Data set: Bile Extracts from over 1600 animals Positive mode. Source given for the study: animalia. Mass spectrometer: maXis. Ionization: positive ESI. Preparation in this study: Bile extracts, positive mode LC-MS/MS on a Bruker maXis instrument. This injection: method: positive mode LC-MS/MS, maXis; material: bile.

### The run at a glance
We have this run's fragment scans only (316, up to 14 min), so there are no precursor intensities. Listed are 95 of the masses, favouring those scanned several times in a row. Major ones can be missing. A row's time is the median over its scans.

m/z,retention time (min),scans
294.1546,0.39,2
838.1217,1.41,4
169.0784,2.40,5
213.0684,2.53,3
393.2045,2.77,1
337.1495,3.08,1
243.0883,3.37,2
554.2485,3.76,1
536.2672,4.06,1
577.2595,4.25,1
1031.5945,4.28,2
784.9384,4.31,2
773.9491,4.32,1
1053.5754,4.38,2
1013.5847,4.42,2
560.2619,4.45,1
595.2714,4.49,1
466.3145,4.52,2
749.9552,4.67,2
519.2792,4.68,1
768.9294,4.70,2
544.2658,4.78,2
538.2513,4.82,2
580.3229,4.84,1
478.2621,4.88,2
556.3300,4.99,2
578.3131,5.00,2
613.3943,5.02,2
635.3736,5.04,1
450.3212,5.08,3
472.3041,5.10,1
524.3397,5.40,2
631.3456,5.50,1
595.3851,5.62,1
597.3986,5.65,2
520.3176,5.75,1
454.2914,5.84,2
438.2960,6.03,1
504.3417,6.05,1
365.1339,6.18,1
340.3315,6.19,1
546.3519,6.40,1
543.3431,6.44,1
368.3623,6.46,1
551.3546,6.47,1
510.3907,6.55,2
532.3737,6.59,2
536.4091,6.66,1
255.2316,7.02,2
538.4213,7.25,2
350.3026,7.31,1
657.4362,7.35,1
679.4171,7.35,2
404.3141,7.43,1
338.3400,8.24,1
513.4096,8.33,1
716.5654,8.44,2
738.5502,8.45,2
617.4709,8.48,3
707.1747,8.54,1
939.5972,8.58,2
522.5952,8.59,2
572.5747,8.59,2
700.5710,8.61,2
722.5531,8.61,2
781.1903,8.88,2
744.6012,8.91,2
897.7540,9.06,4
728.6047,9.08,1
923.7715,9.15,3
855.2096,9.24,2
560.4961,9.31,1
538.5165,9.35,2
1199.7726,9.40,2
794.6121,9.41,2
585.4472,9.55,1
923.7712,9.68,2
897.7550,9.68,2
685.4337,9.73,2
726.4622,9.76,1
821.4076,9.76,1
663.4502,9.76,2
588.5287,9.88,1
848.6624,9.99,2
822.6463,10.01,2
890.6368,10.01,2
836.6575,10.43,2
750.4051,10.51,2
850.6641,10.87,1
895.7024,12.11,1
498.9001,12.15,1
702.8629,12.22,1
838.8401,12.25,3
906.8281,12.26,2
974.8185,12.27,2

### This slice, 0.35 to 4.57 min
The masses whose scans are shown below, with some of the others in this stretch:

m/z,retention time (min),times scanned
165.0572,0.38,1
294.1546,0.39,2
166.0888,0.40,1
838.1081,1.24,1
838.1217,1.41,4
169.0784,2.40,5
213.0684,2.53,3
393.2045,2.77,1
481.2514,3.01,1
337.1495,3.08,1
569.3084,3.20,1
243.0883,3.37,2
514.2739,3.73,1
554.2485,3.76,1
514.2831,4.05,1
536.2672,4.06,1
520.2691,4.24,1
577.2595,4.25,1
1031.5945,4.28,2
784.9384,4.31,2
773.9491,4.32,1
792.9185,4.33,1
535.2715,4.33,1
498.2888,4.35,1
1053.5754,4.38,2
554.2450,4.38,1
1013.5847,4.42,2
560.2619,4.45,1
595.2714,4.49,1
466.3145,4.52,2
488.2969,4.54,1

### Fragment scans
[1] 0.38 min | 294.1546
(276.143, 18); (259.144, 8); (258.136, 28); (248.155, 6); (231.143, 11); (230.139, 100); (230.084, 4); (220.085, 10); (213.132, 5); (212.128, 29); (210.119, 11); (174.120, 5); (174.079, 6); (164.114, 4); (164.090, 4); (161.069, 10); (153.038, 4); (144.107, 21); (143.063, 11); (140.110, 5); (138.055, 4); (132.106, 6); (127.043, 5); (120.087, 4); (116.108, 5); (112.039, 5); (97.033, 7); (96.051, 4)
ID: Ion C12H24NO7+, likely [M+H]+ of C12H23NO7; structure open. Class: Carboxylic acids and derivatives.
Fragment ions: 276.143 C12H22NO6+ (H2O lost); 258.136 C12H20NO5+ (2 H2O lost); 230.139 C11H20NO4+ (CH2O2 + H2O lost); 212.128 C11H18NO3+; 116.108 C6H14NO+ (C6H10O6 lost); 112.039 C5H6NO2+

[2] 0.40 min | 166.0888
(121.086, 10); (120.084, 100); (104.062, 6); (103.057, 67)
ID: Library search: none. Ranked ion formulas (unconfirmed): C6H16NO2S+, score 0.78. If right, neutral C6H15NO2S, [M+H]+. Assuming C6H16NO2S+: fragment formulas: 120.084 C5H14NS+, 103.057 C5H11S+. Losses from the precursor: CH2O2 to 120.084.

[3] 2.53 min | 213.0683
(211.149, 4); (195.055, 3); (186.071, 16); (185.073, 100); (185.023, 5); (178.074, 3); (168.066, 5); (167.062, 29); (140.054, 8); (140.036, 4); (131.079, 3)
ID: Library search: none. Ranked ion formulas (unconfirmed): C10H14O3P+, score 0.22; C9H13N2O2S+, score 0.21. Losses from the precursor: CO to 185.073, CH2O2 to 167.062.

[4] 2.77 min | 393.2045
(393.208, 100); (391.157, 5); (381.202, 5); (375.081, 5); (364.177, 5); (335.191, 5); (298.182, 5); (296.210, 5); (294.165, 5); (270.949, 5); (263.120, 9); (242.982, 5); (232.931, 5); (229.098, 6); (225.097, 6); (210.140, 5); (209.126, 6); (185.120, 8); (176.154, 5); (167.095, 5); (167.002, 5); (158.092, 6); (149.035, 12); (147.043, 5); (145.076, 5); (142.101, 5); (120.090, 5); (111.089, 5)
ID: Ion formula probably C16H34NaO9+. This ion alone may not settle the call.

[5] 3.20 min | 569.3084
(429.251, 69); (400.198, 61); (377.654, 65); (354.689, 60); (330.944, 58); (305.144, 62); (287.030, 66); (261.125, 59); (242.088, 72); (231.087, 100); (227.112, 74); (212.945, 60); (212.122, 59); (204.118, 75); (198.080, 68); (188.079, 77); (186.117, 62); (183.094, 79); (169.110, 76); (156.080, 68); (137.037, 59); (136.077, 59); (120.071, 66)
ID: Ion formula probably C24H50NaO13+. This ion alone may not settle the call.

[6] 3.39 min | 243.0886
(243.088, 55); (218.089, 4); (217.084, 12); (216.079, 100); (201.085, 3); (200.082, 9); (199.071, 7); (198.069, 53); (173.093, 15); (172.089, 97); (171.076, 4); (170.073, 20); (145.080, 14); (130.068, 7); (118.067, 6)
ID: Composition C12H11N4O2+; not identified further. A better scan would help confirm this. Much of the strong signal is not assigned to this ion.

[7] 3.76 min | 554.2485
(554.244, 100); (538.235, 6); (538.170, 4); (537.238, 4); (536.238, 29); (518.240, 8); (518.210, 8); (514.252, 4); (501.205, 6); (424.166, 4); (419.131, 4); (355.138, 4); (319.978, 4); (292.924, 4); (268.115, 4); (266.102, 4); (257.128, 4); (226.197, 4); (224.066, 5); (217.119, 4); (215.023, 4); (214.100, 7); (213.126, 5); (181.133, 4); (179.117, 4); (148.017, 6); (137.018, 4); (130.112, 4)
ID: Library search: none. No confident formula. Losses from the precursor: H2O to 536.238.

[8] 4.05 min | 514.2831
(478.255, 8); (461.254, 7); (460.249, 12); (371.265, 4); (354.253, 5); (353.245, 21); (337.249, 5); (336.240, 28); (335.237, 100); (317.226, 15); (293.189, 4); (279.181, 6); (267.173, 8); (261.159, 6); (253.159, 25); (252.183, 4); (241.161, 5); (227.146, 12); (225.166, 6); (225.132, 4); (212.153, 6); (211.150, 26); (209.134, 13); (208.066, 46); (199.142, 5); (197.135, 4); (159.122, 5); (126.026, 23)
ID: Ion C26H44NO7S+, likely [M+H]+ of C26H43NO7S; structure open. Class: Steroids and steroid derivatives.
Structure candidates for C26H43NO7S [M+H]+, most likely first: 0.49 7-oxo-taurodeoxycholate, CC(CCC(=O)NCCS(=O)(=O)O)C1CCC2C3C(=O)CC4CC(O)CCC4(C)C3CC(O)C12C; 0.03 CC(CCC(=O)NCCS(=O)(=O)O)C1CCC23C4C(CC(O)C12C)C1(C)CCC(O)CC1CC43O; 0.48 not listed
Fragment ions: 461.254 C23H41O7S+ (C3H3N lost); 460.249 C26H38NO4S+ (3 H2O lost); 353.245 C24H33O2+; 337.249 C24H33O+; 279.181 C13H27O6+; 267.173 C19H23O+; 253.159 C18H21O+; 241.161 C14H25OS+; 227.146 C13H23OS+; 159.122 C9H19S+

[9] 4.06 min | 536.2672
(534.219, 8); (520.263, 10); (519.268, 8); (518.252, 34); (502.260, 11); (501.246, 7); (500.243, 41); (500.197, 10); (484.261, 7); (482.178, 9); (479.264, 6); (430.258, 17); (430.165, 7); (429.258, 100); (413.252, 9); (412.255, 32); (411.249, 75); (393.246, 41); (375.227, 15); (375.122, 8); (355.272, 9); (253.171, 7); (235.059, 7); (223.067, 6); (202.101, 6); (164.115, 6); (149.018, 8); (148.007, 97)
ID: Appears at about the same time as scan 8, and the two masses fit one molecule, C26H43NO7S, as [M+H]+ there and [M+Na]+ here. So this ion is probably C26H43NNaO7S+.
Structure candidates for C26H43NO7S [M+Na]+, most likely first: 0.26 7-oxo-taurodeoxycholate, CC(CCC(=O)NCCS(=O)(=O)O)C1CCC2C3C(=O)CC4CC(O)CCC4(C)C3CC(O)C12C; 0.74 not listed
Fragment ions: 518.252 C26H41NNaO6S+ (H2O lost); 375.122 C18H24NaO5S+ (C8H19NO2 lost); 148.007 C4H6NO3S+

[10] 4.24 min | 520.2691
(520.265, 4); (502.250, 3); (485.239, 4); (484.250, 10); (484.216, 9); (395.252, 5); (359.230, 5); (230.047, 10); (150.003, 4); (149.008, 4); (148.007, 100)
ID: Ion C26H43NNaO6S+, likely [M+Na]+ of C26H43NO6S; structure open. Class: Steroids and steroid derivatives.
Fragment ions: 520.265 C26H43NNaO6S+ (precursor); 395.252 C24H36NaO3+ (C2H7NO3S lost); 148.007 C4H6NO3S+

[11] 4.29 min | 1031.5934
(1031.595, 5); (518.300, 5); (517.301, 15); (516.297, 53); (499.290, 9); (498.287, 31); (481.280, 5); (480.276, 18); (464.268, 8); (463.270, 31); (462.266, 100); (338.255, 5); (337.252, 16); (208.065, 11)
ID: Composition C52H91N2O14S2+; not identified further. Class: Steroids and steroid derivatives.
Fragment ions: 1031.595 C52H91N2O14S2+ (precursor); 208.065 C7H14NO4S+

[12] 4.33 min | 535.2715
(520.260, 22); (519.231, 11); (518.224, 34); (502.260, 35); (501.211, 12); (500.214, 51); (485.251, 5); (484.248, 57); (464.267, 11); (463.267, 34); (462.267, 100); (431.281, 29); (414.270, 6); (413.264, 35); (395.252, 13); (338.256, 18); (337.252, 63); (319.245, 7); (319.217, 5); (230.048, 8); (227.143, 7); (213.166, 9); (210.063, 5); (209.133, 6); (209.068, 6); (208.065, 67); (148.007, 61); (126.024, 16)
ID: Ion formula probably C27H44NaO7S+. This ion alone may not settle the call.

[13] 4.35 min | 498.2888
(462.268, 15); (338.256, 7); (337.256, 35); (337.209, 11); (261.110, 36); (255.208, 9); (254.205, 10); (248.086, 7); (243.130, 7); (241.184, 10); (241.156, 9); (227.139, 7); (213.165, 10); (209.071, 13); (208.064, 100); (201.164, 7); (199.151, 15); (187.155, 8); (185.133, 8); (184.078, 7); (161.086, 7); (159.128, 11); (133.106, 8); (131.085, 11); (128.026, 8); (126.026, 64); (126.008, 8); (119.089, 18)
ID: [M+H-H2O]+ of C26H45NO7S; probably CC(CCC(=O)NCCS(=O)(=O)O)C1C(O)CC2C3C(O)CC4CC(O)CCC4(C)C3CCC21C or a near isomer. Class: Steroids and steroid derivatives.
Structure candidates for C26H45NO7S [M+H-H2O]+, most likely first: 0.10 CC(CCC(=O)NCCS(=O)(=O)O)C1C(O)CC2C3C(O)CC4CC(O)CCC4(C)C3CCC21C; 0.90 not listed
Fragment ions: 462.268 C26H40NO4S+ (2 H2O lost); 261.110 C15H17O4+; 255.208 C19H27+; 241.156 C17H21O+; 208.064 C7H14NO4S+; 201.164 C15H21+; 199.151 C12H23S+; 185.133 C14H17+; 184.078 C9H14NOS+; 131.085 C10H11+; 119.089 C6H15S+

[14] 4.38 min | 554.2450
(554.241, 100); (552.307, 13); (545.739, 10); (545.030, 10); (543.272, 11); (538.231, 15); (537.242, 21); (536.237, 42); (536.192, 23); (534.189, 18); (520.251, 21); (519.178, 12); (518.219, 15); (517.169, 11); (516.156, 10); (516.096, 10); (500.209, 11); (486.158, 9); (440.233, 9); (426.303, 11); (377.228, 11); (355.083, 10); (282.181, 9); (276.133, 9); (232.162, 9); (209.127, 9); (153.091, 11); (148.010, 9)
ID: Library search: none. No confident formula. Losses from the precursor: H2O to 536.237, 3 H2O to 500.209.

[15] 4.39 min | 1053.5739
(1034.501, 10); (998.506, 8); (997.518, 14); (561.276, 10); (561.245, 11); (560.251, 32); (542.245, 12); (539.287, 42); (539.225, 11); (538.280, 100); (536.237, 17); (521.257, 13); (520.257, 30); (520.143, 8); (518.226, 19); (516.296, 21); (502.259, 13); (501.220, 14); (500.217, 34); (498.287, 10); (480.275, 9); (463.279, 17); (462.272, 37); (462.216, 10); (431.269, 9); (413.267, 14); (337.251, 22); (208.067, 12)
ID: Elutes with scan 13, and the two masses fit one molecule, C26H45NO7S, as [M+H-H2O]+ there and [2M+Na]+ here. That would make the ion C52H90N2NaO14S2+.

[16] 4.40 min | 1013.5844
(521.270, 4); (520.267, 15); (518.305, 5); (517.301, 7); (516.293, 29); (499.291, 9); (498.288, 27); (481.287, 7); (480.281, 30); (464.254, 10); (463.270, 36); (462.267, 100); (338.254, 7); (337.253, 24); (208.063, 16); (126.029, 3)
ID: Ion formula probably C52H89N2O13S2+. This ion alone may not settle the call.
Fragment ions: 208.063 C7H14NO4S+

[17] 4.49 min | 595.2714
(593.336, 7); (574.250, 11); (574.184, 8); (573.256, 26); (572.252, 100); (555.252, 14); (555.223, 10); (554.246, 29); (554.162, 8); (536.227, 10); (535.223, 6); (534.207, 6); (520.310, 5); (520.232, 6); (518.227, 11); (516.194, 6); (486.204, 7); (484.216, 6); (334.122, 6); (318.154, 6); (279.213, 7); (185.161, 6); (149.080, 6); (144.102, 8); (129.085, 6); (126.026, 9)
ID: Ion formula probably C29H48KO8S+. This ion alone may not settle the call. Much of the strong signal is not assigned to this ion.

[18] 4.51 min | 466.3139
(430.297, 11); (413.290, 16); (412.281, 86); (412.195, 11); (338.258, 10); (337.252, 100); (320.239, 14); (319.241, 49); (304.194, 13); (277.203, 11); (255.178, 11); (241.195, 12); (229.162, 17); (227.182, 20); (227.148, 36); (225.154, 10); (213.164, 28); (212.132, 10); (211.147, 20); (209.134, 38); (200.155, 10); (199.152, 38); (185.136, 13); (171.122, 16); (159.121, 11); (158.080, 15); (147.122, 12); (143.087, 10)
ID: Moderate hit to glycocholic acid, CC(CCC(=O)NCC(=O)O)C1CCC2C3C(O)CC4CC(O)CCC4(C)C3CC(O)C12C; C26H43NO6 as [M+H]+. The formula is firmer than the structure. Class: Lipids and lipid-like molecules > Steroids and steroid derivatives.
Fragment ions: 430.297 C26H40NO4+ (2 H2O lost); 337.252 C24H33O+; 319.241 C24H31+; 241.195 C18H25+; 213.164 C16H21+; 211.147 C16H19+; 209.134 C16H17+; 158.080 C7H12NO3+

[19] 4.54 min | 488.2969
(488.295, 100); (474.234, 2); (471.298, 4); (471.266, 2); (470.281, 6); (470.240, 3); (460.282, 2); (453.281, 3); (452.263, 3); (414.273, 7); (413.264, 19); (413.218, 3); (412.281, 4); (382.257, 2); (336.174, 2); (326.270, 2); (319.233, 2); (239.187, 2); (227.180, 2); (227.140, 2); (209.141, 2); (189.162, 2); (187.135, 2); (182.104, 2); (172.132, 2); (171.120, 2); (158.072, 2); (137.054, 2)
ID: Comes out with scan 18, and the two masses fit one molecule, C26H43NO6, as [M+H]+ there and [M+Na]+ here. Tentatively glycocholic acid, CC(CCC(=O)NCC(=O)O)C1CCC2C3C(O)CC4CC(O)CCC4(C)C3CC(O)C12C or a related isomer (C26H43NO6, [M+Na]+). Class: Steroids and steroid derivatives.
Fragment ions: 488.295 C26H43NNaO6+ (precursor); 471.266 C26H40NaO6+ (NH3 lost); 413.264 C24H38NaO4+ (C2H5NO2 lost); 336.174 C16H27NNaO5+ (C10H16O lost); 326.270 C19H36NO3+ (C7H7NaO3 lost); 227.180 C17H23+; 227.140 C14H20NaO+; 172.132 C9H18NO2+

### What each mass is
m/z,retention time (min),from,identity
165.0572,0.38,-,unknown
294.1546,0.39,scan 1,probably C12H23NO7 [M+H]+
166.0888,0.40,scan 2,unknown
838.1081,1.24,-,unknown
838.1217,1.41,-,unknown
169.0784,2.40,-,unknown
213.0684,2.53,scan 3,unknown
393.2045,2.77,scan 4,tentatively C16H34NaO9+
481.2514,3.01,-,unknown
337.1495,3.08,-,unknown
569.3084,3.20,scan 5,tentatively C24H50NaO13+
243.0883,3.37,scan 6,probably C12H11N4O2+ (the spectrum may be mixed)
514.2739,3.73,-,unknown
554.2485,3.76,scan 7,unknown
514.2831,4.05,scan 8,probably C26H43NO7S [M+H]+
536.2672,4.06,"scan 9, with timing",probably [M+Na]+ of the molecule that gives 514.2831 (C26H43NO7S)
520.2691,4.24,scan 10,probably C26H43NO6S [M+Na]+
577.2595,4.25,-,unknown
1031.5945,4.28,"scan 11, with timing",probably [2M+H]+ of the molecule that gives 498.2888 (C26H45NO7S)
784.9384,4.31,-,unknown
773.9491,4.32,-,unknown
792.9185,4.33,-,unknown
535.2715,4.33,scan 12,tentatively C27H44NaO7S+
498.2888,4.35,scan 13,"likely CC(CCC(=O)NCCS(=O)(=O)O)C1C(O)CC2C3C(O)CC4CC(O)CCC4(C)C3CCC21C or an isomer, C26H45NO7S [M+H-H2O]+"
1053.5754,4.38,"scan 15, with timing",probably [2M+Na]+ of the molecule that gives 498.2888 (C26H45NO7S)
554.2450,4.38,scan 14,unknown
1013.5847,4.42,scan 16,tentatively C52H89N2O13S2+
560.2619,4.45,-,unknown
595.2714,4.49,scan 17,tentatively C29H48KO8S+ (the spectrum may be mixed)
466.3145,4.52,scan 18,"tentatively glycocholic acid or an isomer, C26H43NO6 [M+H]+"
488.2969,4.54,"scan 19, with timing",probably [M+Na]+ of the molecule that gives 466.3145 (tentatively glycocholic acid or an isomer)

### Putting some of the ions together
- At 4.05 min, 2 masses probably come from one molecule, C26H43NO7S: 514.2831 [M+H]+ and 536.2672 [M+Na]+.
- At 4.35 min, 3 masses probably come from one molecule, likely CC(CCC(=O)NCCS(=O)(=O)O)C1C(O)CC2C3C(O)CC4CC(O)CCC4(C)C3CCC21C or an isomer (C26H45NO7S): 498.2888 [M+H-H2O]+, 1031.5945 [2M+H]+ and 1053.5754 [2M+Na]+.
- At 4.52 min, 2 masses probably come from one molecule, tentatively glycocholic acid or an isomer (C26H43NO6): 466.3145 [M+H]+ and 488.2969 [M+Na]+.